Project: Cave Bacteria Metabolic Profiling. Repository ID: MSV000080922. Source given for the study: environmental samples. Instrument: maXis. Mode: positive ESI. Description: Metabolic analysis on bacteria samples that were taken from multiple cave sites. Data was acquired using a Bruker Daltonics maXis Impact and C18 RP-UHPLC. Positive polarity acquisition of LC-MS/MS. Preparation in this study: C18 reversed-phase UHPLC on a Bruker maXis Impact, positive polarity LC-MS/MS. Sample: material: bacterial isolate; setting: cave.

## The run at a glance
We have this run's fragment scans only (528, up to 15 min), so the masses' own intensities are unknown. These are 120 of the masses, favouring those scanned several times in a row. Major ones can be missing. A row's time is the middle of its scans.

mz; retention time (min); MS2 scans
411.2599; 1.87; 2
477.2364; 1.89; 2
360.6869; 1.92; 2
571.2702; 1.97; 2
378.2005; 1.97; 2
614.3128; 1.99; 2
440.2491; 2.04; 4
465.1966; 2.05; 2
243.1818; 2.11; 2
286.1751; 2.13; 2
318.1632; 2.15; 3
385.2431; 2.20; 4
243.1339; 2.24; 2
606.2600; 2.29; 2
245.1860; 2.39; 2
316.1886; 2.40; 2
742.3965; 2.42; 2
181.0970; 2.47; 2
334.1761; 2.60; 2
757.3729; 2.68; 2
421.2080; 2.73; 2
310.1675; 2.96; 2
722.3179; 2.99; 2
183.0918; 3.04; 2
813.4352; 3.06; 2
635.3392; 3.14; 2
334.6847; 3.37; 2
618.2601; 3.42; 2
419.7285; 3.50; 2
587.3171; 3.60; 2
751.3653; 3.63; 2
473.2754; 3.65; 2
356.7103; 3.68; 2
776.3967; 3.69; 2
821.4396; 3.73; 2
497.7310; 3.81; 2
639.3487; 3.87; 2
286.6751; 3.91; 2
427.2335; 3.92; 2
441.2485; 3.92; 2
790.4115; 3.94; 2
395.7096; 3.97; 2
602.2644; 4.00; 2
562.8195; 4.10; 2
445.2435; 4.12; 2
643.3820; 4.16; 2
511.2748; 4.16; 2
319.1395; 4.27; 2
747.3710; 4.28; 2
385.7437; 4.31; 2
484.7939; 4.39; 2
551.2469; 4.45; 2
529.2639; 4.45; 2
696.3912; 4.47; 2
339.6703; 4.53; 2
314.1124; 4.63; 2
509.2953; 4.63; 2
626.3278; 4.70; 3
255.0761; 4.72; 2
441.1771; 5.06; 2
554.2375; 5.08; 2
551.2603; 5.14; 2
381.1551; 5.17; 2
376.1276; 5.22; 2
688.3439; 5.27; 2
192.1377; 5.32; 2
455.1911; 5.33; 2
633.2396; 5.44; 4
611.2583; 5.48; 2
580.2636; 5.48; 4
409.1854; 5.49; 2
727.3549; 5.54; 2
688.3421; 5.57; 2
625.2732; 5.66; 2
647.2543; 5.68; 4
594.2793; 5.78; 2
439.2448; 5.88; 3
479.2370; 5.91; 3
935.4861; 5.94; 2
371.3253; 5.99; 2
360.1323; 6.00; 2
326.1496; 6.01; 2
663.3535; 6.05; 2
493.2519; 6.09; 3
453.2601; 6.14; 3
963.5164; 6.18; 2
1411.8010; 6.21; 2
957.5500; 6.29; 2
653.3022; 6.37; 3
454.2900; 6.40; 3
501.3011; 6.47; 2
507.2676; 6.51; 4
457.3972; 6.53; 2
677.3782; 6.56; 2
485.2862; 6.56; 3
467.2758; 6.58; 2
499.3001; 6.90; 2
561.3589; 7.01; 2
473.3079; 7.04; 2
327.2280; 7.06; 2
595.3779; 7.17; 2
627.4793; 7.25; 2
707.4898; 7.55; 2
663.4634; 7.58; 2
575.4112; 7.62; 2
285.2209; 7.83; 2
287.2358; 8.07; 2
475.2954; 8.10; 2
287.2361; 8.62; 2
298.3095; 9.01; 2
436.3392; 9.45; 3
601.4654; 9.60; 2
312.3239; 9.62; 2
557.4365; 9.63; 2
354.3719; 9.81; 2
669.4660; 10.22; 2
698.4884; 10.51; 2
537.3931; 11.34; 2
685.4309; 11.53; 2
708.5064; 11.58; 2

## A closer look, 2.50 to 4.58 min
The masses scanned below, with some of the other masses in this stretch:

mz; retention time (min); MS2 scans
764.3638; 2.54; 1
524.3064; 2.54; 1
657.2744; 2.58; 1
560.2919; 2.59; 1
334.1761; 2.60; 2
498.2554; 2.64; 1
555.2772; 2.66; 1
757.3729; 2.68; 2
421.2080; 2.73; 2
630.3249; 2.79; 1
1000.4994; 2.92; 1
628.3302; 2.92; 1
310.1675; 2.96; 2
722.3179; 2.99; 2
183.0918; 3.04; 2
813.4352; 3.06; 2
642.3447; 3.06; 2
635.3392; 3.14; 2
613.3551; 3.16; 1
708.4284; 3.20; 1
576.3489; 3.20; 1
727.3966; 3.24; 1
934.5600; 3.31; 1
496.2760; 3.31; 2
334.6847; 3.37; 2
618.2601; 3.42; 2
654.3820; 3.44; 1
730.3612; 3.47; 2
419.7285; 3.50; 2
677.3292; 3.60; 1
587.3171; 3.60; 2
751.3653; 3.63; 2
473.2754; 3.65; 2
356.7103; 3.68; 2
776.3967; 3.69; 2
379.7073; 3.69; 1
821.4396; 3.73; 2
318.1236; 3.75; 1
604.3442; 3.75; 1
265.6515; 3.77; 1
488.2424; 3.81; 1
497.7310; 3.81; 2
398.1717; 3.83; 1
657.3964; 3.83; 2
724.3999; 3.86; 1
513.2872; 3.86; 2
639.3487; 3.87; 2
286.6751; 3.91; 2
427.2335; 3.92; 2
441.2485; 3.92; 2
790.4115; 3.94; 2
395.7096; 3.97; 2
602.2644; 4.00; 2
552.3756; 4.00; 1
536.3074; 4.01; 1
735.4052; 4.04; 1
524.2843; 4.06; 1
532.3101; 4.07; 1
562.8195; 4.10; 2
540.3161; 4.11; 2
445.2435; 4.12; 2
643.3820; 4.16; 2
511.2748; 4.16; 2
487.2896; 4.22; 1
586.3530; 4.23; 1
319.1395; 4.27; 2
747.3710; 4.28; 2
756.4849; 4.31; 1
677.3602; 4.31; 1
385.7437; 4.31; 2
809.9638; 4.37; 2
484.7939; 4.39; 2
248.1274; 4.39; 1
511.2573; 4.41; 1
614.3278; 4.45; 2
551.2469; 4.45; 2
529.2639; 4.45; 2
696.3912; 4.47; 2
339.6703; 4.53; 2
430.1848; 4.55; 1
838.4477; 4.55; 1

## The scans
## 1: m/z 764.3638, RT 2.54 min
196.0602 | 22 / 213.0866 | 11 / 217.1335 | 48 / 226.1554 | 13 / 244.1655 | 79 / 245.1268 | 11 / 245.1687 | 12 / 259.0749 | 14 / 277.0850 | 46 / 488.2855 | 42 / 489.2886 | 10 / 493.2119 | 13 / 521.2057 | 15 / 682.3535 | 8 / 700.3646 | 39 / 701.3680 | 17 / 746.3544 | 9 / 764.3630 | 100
C35H54N7O10S+; most likely C35H53N7O10S as [M+H]+. No structure assigned. Class: Polypeptides.
Chance of each structure for C35H53N7O10S [M+H]+:
- CS(=O)CCC(NC(=O)C(N)CCC(=O)O)C(=O)N1CCCC1C(=O)NC(Cc1ccccc1)C(=O)N1CCCC1C(=O)NC(CCCCN)C(=O)O (in silico), p=0.23
- other, p=0.77

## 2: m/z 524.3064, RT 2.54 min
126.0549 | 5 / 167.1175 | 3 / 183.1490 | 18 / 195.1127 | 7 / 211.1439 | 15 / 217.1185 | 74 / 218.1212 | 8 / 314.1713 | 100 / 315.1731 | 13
Assigned product ions: 314.1713 C14H24N3O5+, 217.1185 C9H17N2O4+. C25H42N5O7+; most likely C25H41N5O7 as [M+H]+. No structure assigned. Class: Polypeptides.
Chance of each structure for C25H41N5O7 [M+H]+:
- CCC(C)C(NC(=O)C1CCCN1)C(=O)N1CCCC1C(=O)N1CCCC1C(=O)NC(C(=O)O)C(C)O (in silico), p=0.16
- CC(C)CC(NC(=O)C1CCCN1)C(=O)N1CCCC1C(=O)N1CCCC1C(=O)NC(C(=O)O)C(C)O (in silico), p=0.08
- other, p=0.76

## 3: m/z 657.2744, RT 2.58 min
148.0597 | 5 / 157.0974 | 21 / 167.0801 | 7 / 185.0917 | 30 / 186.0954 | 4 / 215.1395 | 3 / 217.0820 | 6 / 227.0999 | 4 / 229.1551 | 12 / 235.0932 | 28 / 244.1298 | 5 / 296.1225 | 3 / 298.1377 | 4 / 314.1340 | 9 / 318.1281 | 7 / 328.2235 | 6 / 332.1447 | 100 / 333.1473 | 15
Ion formula C27H41N6O13+; adduct and structure open. Class: Peptidomimetics.

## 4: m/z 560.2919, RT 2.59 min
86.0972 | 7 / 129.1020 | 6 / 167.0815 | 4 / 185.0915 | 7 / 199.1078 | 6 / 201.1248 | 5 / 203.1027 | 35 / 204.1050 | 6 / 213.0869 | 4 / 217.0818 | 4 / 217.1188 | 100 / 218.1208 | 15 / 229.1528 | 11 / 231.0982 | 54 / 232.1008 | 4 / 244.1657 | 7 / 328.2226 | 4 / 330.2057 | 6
C24H42N5O10+; most likely C24H41N5O10 as [M+H]+. No structure assigned. Class: Polypeptides.
Chance of each structure for C24H41N5O10 [M+H]+:
- CCC(C)C(NC(=O)C(CCC(=O)O)NC(=O)C(N)C(C)O)C(=O)N1CCCC1C(=O)NC(C(=O)O)C(C)O (in silico), p=0.12
- CC(C)CC(NC(=O)C(CCC(=O)O)NC(=O)C(N)C(C)O)C(=O)N1CCCC1C(=O)NC(C(=O)O)C(C)O (in silico), p=0.07
- other, p=0.81

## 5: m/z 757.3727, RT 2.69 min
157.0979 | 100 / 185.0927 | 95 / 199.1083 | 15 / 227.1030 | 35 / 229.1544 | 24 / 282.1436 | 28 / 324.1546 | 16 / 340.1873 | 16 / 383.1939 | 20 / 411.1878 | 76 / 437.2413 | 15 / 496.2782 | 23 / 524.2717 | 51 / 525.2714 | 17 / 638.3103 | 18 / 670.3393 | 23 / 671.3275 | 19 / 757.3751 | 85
Fragment formulas: 670.3393 C29H48N7O11+, 185.0927 C8H13N2O3+, 157.0979 C7H13N2O2+. C32H53N8O13+; most likely C32H52N8O13 as [M+H]+. No structure assigned.

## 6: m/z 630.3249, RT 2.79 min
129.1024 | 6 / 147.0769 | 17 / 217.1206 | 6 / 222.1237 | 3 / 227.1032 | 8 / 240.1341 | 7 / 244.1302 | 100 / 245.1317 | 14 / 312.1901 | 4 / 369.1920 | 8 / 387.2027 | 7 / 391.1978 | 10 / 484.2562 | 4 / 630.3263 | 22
C30H44N7O8+; most likely C30H43N7O8 as [M+H]+. No structure assigned. Class: Polypeptides.
Chance of each structure for C30H43N7O8 [M+H]+:
- NCCCCC(NC(=O)C1CCC(=O)N1)C(=O)NC(Cc1ccccc1)C(=O)N1CCCC1C(=O)NC(CCC(N)=O)C(=O)O (in silico), p=0.23
- other, p=0.77

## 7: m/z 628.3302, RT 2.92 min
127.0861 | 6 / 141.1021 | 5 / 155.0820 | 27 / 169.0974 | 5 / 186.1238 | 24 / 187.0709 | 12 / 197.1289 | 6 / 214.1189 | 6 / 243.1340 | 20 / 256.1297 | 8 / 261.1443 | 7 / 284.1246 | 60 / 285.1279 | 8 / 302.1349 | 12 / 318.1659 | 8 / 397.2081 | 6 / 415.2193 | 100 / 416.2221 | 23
C27H46N7O10+; most likely C27H45N7O10 as [M+H]+. No structure assigned.
Chance of each structure for C27H45N7O10 [M+H]+:
- CCC(C)C(NC(=O)C(CCC(=O)O)NC(=O)CNC(=O)C1CCCN1C(=O)C(NC(=O)C(N)CC(N)=O)C(C)C)C(=O)O (in silico), p=0.08
- CC(C)CC(NC(=O)C(CCC(=O)O)NC(=O)CNC(=O)C1CCCN1C(=O)C(NC(=O)C(N)CC(N)=O)C(C)C)C(=O)O (in silico), p=0.03
- other, p=0.89

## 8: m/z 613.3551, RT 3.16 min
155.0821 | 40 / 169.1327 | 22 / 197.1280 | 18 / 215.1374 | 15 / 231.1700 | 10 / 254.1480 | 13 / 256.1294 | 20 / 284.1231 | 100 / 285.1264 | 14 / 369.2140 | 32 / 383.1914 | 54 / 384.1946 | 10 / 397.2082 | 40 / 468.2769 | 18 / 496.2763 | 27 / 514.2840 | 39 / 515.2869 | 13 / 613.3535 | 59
C28H49N6O9+; most likely C28H48N6O9 as [M+H]+. No structure assigned.

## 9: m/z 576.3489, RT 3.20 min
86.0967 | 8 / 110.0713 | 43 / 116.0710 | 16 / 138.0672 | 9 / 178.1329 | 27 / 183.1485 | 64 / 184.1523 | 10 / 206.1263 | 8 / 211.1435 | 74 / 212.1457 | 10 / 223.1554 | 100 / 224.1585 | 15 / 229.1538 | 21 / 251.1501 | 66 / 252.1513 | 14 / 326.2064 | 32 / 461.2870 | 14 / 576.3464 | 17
Assigned ions: 229.1538 C11H21N2O3+, 211.1435 C11H19N2O2+, 183.1485 C10H19N2O+, 178.1329 C10H16N3+, 116.0710 C5H10NO2+, 110.0713 C5H8N3+. C28H46N7O6+; most likely C28H45N7O6 as [M+H]+. No structure assigned. Class: Polypeptides.
Chance of each structure for C28H45N7O6 [M+H]+:
- CC(C)CC(NC(=O)C1CCCN1C(=O)C(CC(C)C)NC(=O)C(N)Cc1cnc[nH]1)C(=O)N1CCCC1C(=O)O, p=0.13
- CCC(C)C(NC(=O)C1CCCN1C(=O)C(NC(=O)C(N)Cc1cnc[nH]1)C(C)CC)C(=O)N1CCCC1C(=O)O (in silico), p=0.04
- CCC(C)C(NC(=O)C(N)Cc1cnc[nH]1)C(=O)N1CCCC1C(=O)NC(CC(C)C)C(=O)N1CCCC1C(=O)O (in silico), p=0.03
- other, p=0.80

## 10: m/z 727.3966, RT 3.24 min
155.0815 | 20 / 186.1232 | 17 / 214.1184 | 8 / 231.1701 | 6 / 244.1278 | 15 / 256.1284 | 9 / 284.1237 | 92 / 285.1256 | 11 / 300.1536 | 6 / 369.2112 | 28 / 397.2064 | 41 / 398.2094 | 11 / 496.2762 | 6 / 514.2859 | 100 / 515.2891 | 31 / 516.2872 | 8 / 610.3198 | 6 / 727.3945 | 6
Assigned product ions: 214.1184 C9H16N3O3+, 186.1232 C8H16N3O2+, 155.0815 C7H11N2O2+. C32H55N8O11+; most likely C32H54N8O11 as [M+H]+. No structure assigned. Class: Carboxylic acids and derivatives.
Chance of each structure for C32H54N8O11 [M+H]+:
- CCC(C)C(NC(=O)C(CCC(=O)O)NC(=O)CNC(=O)C1CCCN1C(=O)C(NC(=O)C(N)CC(N)=O)C(C)C)C(=O)NC(C(=O)O)C(C)C (in silico), p=0.08
- CC(C)CC(NC(=O)C(CCC(=O)O)NC(=O)CNC(=O)C1CCCN1C(=O)C(NC(=O)C(N)CC(N)=O)C(C)C)C(=O)NC(C(=O)O)C(C)C (in silico), p=0.03
- other, p=0.89

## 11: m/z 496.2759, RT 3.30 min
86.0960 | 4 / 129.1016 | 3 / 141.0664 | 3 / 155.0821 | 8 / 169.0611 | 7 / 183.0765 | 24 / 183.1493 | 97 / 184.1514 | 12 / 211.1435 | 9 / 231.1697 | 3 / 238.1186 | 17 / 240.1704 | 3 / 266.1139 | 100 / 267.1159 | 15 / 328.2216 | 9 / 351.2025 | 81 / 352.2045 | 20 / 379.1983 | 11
C23H38N5O7+; most likely C23H37N5O7 as [M+H]+. No structure assigned. Class: Polypeptides.
Chance of each structure for C23H37N5O7 [M+H]+:
- CCC(C)C(NC(=O)C1CCCN1C(=O)CNC(=O)C1CCC(=O)N1)C(=O)NC(C(=O)O)C(C)C (in silico), p=0.15
- CC(C)CC(NC(=O)C1CCCN1C(=O)CNC(=O)C1CCC(=O)N1)C(=O)NC(C(=O)O)C(C)C (in silico), p=0.04
- other, p=0.81

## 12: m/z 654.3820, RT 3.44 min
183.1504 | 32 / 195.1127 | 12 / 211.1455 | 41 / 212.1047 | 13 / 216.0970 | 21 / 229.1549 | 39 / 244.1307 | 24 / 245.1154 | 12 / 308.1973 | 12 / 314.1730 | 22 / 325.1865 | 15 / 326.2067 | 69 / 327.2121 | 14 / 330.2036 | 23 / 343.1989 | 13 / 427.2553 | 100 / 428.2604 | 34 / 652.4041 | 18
C30H52N7O9+; most likely C30H51N7O9 as [M+H]+. No structure assigned. Class: Polypeptides.
Chance of each structure for C30H51N7O9 [M+H]+:
- CCC(C)C(NC(=O)C(N)CC(N)=O)C(=O)N1CCCC1C(=O)N1CCCC1C(=O)NC(CC(C)C)C(=O)NC(C(=O)O)C(C)O, p=0.18
- CC(C)CC(NC(=O)C1CCCN1C(=O)C1CCCN1C(=O)C(CC(C)C)NC(=O)C(N)CC(N)=O)C(=O)NC(C(=O)O)C(C)O, p=0.07
- CC(C)CC(N)C(=O)NC(CC(N)=O)C(=O)N1CCCC1C(=O)N1CCCC1C(=O)NC(CC(C)C)C(=O)NC(C(=O)O)C(C)O (in silico), p=0.03
- other, p=0.72

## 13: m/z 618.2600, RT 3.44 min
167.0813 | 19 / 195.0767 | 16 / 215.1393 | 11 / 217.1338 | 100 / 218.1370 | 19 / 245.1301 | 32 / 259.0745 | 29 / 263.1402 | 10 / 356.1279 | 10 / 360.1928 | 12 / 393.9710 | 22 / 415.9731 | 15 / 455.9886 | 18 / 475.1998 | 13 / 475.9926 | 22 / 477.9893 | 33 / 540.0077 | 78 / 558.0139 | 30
Fragments: 217.1338 C13H17N2O+, 167.0813 C8H11N2O2+. C29H40N5O8S+; most likely C29H39N5O8S as [M+H]+. No structure assigned. Class: Polypeptides.
Chance of each structure for C29H39N5O8S [M+H]+:
- CS(=O)CCC(NC(=O)C1CCC(=O)N1)C(=O)N1CCCC1C(=O)NC(Cc1ccccc1)C(=O)N1CCCC1C(=O)O (in silico), p=0.20
- other, p=0.80

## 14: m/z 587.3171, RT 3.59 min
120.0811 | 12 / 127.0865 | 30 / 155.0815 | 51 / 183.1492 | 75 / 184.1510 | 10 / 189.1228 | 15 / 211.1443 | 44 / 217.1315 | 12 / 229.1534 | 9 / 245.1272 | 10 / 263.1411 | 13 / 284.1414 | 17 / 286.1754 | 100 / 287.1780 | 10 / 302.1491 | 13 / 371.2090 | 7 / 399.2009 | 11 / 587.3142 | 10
Peaks explained: 211.1443 C11H19N2O2+, 183.1492 C10H19N2O+, 155.0815 C7H11N2O2+. C29H43N6O7+; most likely C29H42N6O7 as [M+H]+. No structure assigned. Class: Polypeptides.
Chance of each structure for C29H42N6O7 [M+H]+:
- CC(C)CC(NC(=O)C1CCCN1C(=O)C(Cc1ccccc1)NC(=O)C1CCCN1C(=O)CN)C(=O)NCC(=O)O (in silico), p=0.13
- CCC(C)C(NC(=O)C1CCCN1C(=O)C(Cc1ccccc1)NC(=O)C1CCCN1C(=O)CN)C(=O)NCC(=O)O (in silico), p=0.06
- other, p=0.81

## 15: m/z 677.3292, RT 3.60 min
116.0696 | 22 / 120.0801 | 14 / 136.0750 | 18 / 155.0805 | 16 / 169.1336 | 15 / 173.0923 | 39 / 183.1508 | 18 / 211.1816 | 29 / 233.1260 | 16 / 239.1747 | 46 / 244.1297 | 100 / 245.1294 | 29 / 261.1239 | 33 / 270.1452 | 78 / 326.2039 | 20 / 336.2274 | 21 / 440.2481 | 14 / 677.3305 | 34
Tentatively NC(Cc1ccc(O)cc1)C(=O)N1CCCC1C(=O)NC(Cc1ccccc1)C(=O)N1CCCC1C(=O)NCC(=O)N1CCCC1C(=O)O or a related isomer (C35H44N6O8, [M+H]+).

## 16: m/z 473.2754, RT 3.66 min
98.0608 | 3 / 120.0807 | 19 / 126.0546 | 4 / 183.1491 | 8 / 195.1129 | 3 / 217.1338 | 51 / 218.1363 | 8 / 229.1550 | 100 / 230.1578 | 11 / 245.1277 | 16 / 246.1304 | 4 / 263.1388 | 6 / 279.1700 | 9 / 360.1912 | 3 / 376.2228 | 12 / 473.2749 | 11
Fragment formulas: 229.1550 C11H21N2O3+, 217.1338 C13H17N2O+, 120.0807 C8H10N+. C25H37N4O5+; most likely C25H36N4O5 as [M+H]+. No structure assigned. Class: Polypeptides.

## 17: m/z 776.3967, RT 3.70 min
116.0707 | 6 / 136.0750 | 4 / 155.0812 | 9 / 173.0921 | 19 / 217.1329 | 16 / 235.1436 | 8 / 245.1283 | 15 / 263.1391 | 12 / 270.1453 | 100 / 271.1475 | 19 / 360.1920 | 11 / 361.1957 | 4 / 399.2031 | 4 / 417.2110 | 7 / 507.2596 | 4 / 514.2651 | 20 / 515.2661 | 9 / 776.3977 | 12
Assigned product ions: 217.1329 C13H17N2O+, 173.0921 C7H13N2O3+. Tentatively CC(C)C(N)C(=O)NC(Cc1ccc(O)cc1)C(=O)N1CCCC1C(=O)NC(Cc1ccccc1)C(=O)N1CCCC1C(=O)NCC(=O)N1CCCC1C(=O)O or a related isomer (C40H53N7O9, [M+H]+). Class: Carboxylic acids and derivatives.
Chance of each structure for C40H53N7O9 [M+H]+:
- CC(C)C(N)C(=O)NC(Cc1ccc(O)cc1)C(=O)N1CCCC1C(=O)NC(Cc1ccccc1)C(=O)N1CCCC1C(=O)NCC(=O)N1CCCC1C(=O)O, p=0.10
- CC(C)C(NC(=O)C(N)Cc1ccc(O)cc1)C(=O)N1CCCC1C(=O)NC(Cc1ccccc1)C(=O)N1CCCC1C(=O)NCC(=O)N1CCCC1C(=O)O (in silico), p=0.03
- other, p=0.87

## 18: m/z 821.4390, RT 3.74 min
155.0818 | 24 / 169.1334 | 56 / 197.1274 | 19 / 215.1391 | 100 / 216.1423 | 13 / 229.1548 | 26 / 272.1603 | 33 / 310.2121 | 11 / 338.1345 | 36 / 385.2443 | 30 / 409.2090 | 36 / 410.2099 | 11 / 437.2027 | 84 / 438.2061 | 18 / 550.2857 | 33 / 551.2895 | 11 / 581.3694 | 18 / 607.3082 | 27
C38H61N8O12+; most likely C38H60N8O12 as [M+H]+. No structure assigned.
Chance of each structure for C38H60N8O12 [M+H]+:
- CC(C)CC(NC(=O)C(NC(=O)C1CCCN1C(=O)C(CCC(=O)O)NC(=O)C1CCC(=O)N1)C(C)C)C(=O)NCC(=O)N1CCCC1C(=O)NC(C(=O)O)C(C)C (in silico), p=0.20
- other, p=0.80

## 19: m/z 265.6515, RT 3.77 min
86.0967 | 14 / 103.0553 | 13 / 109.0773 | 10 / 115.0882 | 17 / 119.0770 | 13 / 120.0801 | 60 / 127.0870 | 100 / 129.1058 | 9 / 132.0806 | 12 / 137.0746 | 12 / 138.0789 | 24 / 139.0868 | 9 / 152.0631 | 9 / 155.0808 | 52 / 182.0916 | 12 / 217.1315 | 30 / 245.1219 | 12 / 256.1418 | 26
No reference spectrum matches. Formula: undetermined.

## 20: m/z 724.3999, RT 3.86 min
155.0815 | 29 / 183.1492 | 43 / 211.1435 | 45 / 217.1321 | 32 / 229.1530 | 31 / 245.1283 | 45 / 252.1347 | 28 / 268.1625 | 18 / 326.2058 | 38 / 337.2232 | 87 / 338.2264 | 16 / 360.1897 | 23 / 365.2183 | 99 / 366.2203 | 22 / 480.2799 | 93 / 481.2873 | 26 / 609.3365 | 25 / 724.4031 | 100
C37H54N7O8+; most likely C37H53N7O8 as [M+H]+. No structure assigned. Class: Polypeptides.
Chance of each structure for C37H53N7O8 [M+H]+:
- CCC(C)C(NC(=O)C1CCCN1C(=O)CNC(=O)C1CCCN1C(=O)C(Cc1ccccc1)NC(=O)C1CCCN1)C(=O)N1CCCC1C(=O)O (in silico), p=0.15
- CC(C)CC(NC(=O)C1CCCN1C(=O)CNC(=O)C1CCCN1C(=O)C(Cc1ccccc1)NC(=O)C1CCCN1)C(=O)N1CCCC1C(=O)O (in silico), p=0.03
- other, p=0.82

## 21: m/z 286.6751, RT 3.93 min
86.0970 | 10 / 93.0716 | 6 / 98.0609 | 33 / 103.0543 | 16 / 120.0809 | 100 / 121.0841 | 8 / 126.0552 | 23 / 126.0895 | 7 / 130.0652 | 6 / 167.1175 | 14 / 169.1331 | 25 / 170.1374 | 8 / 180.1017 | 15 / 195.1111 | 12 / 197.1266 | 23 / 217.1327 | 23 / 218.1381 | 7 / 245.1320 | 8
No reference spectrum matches. Formula: undetermined. Low-mass fragments fit 86.0970 C5H12N+.

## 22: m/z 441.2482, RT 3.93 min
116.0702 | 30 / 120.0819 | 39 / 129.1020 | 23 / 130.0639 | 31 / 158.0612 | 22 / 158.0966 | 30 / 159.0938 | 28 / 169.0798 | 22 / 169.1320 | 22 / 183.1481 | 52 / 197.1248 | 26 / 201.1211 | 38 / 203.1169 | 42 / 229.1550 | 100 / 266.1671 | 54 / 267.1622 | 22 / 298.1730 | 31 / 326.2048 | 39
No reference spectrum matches. Formula: undetermined. Low-mass fragments fit 116.0702 C5H10NO2+.

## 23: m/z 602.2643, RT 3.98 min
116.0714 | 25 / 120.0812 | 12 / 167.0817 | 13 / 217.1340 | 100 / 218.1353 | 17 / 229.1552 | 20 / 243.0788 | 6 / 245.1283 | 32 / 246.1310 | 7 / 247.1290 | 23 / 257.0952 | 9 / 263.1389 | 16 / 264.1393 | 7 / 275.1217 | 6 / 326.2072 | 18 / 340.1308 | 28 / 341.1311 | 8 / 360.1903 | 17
C29H40N5O7S+; most likely C29H39N5O7S as [M+H]+. No structure assigned.
Chance of each structure for C29H39N5O7S [M+H]+:
- CSCCC(NC(=O)C1CCC(=O)N1)C(=O)N1CCCC1C(=O)NC(Cc1ccccc1)C(=O)N1CCCC1C(=O)O (in silico), p=0.22
- other, p=0.78

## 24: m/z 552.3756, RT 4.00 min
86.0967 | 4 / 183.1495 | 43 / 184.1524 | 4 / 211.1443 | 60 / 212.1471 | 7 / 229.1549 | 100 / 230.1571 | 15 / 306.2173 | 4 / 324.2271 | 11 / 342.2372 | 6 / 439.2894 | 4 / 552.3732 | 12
C28H50N5O6+; most likely C28H49N5O6 as [M+H]+. No structure assigned. Class: Carboxylic acids and derivatives.
Chance of each structure for C28H49N5O6 [M+H]+:
- CC(C)CC(N)C(=O)N1CCCC1C(=O)NC(CC(C)C)C(=O)N1CCCC1C(=O)NC(CC(C)C)C(=O)O, p=0.33
- CCC(C)C(N)C(=O)N1CCCC1C(=O)NC(C(=O)N1CCCC1C(=O)NC(C(=O)O)C(C)CC)C(C)CC (in silico), p=0.10
- other, p=0.57

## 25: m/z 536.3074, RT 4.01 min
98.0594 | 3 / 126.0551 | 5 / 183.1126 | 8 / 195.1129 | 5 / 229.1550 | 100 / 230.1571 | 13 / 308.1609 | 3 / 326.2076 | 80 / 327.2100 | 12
C26H42N5O7+; most likely C26H41N5O7 as [M+H]+. No structure assigned. Class: Polypeptides.
Chance of each structure for C26H41N5O7 [M+H]+:
- CCC(C)C(NC(=O)C1CCCN1C(=O)C1CCCN1C(=O)C(NC(=O)C1CCC(=O)N1)C(C)C)C(=O)O (in silico), p=0.10
- CC(C)CC(NC(=O)C1CCCN1C(=O)C1CCCN1C(=O)C(NC(=O)C1CCC(=O)N1)C(C)C)C(=O)O (in silico), p=0.06
- other, p=0.84

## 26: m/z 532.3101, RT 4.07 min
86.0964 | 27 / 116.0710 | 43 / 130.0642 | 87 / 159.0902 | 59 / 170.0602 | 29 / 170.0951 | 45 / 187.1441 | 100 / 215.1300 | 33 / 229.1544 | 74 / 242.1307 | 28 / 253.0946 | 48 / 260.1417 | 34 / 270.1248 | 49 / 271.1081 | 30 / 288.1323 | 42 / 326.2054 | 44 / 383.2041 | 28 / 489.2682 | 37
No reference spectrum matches. Formula: undetermined. Low-mass fragments fit 116.0710 C5H10NO2+, 86.0964 C5H12N+. Commonly read as 86.0964 (leucine or isoleucine immonium), though other structures fit.

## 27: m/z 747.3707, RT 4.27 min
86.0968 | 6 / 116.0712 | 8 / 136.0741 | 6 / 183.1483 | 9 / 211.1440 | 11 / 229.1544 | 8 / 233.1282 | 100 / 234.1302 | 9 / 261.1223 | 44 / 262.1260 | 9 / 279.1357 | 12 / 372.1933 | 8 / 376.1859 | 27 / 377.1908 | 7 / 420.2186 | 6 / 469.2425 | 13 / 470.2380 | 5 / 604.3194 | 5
C39H51N6O9+; most likely C39H50N6O9 as [M+H]+. No structure assigned. Class: Polypeptides.

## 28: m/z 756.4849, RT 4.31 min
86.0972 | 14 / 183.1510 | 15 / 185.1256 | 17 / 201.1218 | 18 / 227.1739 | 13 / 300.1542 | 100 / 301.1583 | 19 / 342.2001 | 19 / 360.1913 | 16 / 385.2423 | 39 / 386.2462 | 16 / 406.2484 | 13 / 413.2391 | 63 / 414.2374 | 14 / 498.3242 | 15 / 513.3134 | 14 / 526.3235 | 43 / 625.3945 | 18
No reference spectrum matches. Formula: undetermined. Low-mass fragments fit 86.0972 C5H12N+.

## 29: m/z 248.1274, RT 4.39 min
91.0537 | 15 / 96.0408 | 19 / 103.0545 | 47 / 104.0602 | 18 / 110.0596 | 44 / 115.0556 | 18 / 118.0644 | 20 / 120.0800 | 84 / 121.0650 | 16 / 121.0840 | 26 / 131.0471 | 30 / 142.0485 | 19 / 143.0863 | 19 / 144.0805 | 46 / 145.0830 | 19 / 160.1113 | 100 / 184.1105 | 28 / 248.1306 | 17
C14H18NO3+; most likely C14H17NO3 as [M+H]+. No structure assigned.
Chance of each structure for C14H17NO3 [M+H]+:
- 2-(4-oxopent-2-en-2-ylamino)-3-phenylpropanoic acid, CC(=O)C=C(C)NC(Cc1ccccc1)C(=O)O, p=0.42
- other, p=0.58

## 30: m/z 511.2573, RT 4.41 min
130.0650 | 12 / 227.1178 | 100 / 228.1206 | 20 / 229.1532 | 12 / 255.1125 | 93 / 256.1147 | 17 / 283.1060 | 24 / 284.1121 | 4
Assigned product ions: 255.1125 C15H15N2O2+, 227.1178 C14H15N2O+, 130.0650 C9H8N+. C27H35N4O6+; most likely C27H34N4O6 as [M+H]+. No structure assigned.

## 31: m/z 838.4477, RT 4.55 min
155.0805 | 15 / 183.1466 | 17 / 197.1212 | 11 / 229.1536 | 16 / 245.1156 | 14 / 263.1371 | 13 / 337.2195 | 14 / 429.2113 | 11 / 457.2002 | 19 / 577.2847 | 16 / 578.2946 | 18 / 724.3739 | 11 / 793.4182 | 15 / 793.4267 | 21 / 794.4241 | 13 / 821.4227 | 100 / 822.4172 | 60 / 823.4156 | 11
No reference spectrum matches. Formula: undetermined. Precursor loses NH3 to 821.4227, CH3NO to 793.4267.

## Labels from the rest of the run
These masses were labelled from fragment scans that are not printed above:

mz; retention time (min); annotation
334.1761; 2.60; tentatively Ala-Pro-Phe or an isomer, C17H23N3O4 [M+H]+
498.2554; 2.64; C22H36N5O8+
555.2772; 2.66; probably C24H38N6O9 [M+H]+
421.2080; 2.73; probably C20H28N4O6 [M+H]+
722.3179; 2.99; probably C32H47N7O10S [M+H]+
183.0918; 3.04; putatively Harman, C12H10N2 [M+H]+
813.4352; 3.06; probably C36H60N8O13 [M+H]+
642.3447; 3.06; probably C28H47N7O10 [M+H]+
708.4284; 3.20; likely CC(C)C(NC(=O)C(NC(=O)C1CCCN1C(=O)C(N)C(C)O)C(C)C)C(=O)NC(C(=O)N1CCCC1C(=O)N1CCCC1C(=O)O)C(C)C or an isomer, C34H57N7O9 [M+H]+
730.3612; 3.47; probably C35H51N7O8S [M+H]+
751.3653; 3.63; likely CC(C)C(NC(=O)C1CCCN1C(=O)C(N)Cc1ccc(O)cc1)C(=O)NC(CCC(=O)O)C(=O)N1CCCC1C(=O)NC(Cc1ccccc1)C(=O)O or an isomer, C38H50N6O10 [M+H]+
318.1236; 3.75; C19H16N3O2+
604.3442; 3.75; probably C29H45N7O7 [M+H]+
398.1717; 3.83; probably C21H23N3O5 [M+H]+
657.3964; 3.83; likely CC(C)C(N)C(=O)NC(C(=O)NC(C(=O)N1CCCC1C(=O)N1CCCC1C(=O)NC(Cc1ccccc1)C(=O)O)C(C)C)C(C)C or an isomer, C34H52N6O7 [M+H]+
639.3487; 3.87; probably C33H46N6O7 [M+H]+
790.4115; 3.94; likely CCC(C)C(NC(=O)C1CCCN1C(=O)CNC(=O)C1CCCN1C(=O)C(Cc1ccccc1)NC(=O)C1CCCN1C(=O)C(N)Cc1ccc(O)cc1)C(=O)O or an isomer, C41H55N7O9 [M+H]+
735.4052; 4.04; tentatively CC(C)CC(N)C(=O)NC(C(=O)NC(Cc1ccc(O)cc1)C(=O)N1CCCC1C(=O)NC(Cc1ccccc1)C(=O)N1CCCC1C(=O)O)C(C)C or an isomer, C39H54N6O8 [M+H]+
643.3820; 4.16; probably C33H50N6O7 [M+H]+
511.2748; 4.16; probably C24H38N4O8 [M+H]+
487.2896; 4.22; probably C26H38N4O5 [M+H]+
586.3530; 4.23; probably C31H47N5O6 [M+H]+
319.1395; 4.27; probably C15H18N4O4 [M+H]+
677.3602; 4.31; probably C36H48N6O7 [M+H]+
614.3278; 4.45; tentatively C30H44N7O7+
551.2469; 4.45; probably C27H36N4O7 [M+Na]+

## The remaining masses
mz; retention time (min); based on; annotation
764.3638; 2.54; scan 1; probably C35H53N7O10S [M+H]+
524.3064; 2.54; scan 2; probably C25H41N5O7 [M+H]+
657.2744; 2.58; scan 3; C27H41N6O13+
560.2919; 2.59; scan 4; probably C24H41N5O10 [M+H]+
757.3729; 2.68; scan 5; probably C32H52N8O13 [M+H]+
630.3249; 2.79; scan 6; probably C30H43N7O8 [M+H]+
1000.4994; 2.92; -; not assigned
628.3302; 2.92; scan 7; probably C27H45N7O10 [M+H]+
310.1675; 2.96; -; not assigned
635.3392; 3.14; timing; probably [M+Na]+ of the molecule that gives 613.3551 (C28H48N6O9)
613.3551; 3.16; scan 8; probably C28H48N6O9 [M+H]+
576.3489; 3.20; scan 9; probably C28H45N7O6 [M+H]+
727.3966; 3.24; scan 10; probably C32H54N8O11 [M+H]+
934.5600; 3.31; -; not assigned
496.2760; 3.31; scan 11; probably C23H37N5O7 [M+H]+
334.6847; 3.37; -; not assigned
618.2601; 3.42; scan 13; probably C29H39N5O8S [M+H]+
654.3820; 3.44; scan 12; probably C30H51N7O9 [M+H]+
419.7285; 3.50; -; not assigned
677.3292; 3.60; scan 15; tentatively NC(Cc1ccc(O)cc1)C(=O)N1CCCC1C(=O)NC(Cc1ccccc1)C(=O)N1CCCC1C(=O)NCC(=O)N1CCCC1C(=O)O or an isomer, C35H44N6O8 [M+H]+
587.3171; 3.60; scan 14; probably C29H42N6O7 [M+H]+
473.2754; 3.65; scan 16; probably C25H36N4O5 [M+H]+
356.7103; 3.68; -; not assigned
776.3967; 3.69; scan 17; tentatively CC(C)C(N)C(=O)NC(Cc1ccc(O)cc1)C(=O)N1CCCC1C(=O)NC(Cc1ccccc1)C(=O)N1CCCC1C(=O)NCC(=O)N1CCCC1C(=O)O or an isomer, C40H53N7O9 [M+H]+
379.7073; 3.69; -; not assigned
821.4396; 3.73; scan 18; probably C38H60N8O12 [M+H]+
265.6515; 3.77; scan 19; not assigned
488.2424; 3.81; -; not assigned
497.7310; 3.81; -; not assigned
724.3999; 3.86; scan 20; probably C37H53N7O8 [M+H]+
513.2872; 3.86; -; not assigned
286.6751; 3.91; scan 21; not assigned
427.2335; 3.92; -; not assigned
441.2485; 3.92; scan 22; not assigned
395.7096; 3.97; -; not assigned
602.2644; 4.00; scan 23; probably C29H39N5O7S [M+H]+
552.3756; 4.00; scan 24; probably C28H49N5O6 [M+H]+
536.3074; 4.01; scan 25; probably C26H41N5O7 [M+H]+
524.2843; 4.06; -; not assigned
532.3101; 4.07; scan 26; not assigned
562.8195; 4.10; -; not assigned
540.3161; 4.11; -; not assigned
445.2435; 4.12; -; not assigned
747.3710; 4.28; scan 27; probably C39H50N6O9 [M+H]+
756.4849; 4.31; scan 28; not assigned
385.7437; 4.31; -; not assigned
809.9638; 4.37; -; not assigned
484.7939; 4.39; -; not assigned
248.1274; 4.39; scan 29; probably C14H17NO3 [M+H]+
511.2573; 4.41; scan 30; probably C27H34N4O6 [M+H]+
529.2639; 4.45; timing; probably [M+H]+ of the molecule that gives 551.2469 (C27H36N4O7)
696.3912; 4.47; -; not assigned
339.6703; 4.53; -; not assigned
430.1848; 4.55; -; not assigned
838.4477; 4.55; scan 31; not assigned

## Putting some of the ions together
- At 3.16 min, 2 masses probably come from one molecule, C28H48N6O9: 613.3551 [M+H]+ and 635.3392 [M+Na]+.
- At 4.45 min, 2 masses probably come from one molecule, C27H36N4O7: 551.2469 [M+Na]+ and 529.2639 [M+H]+.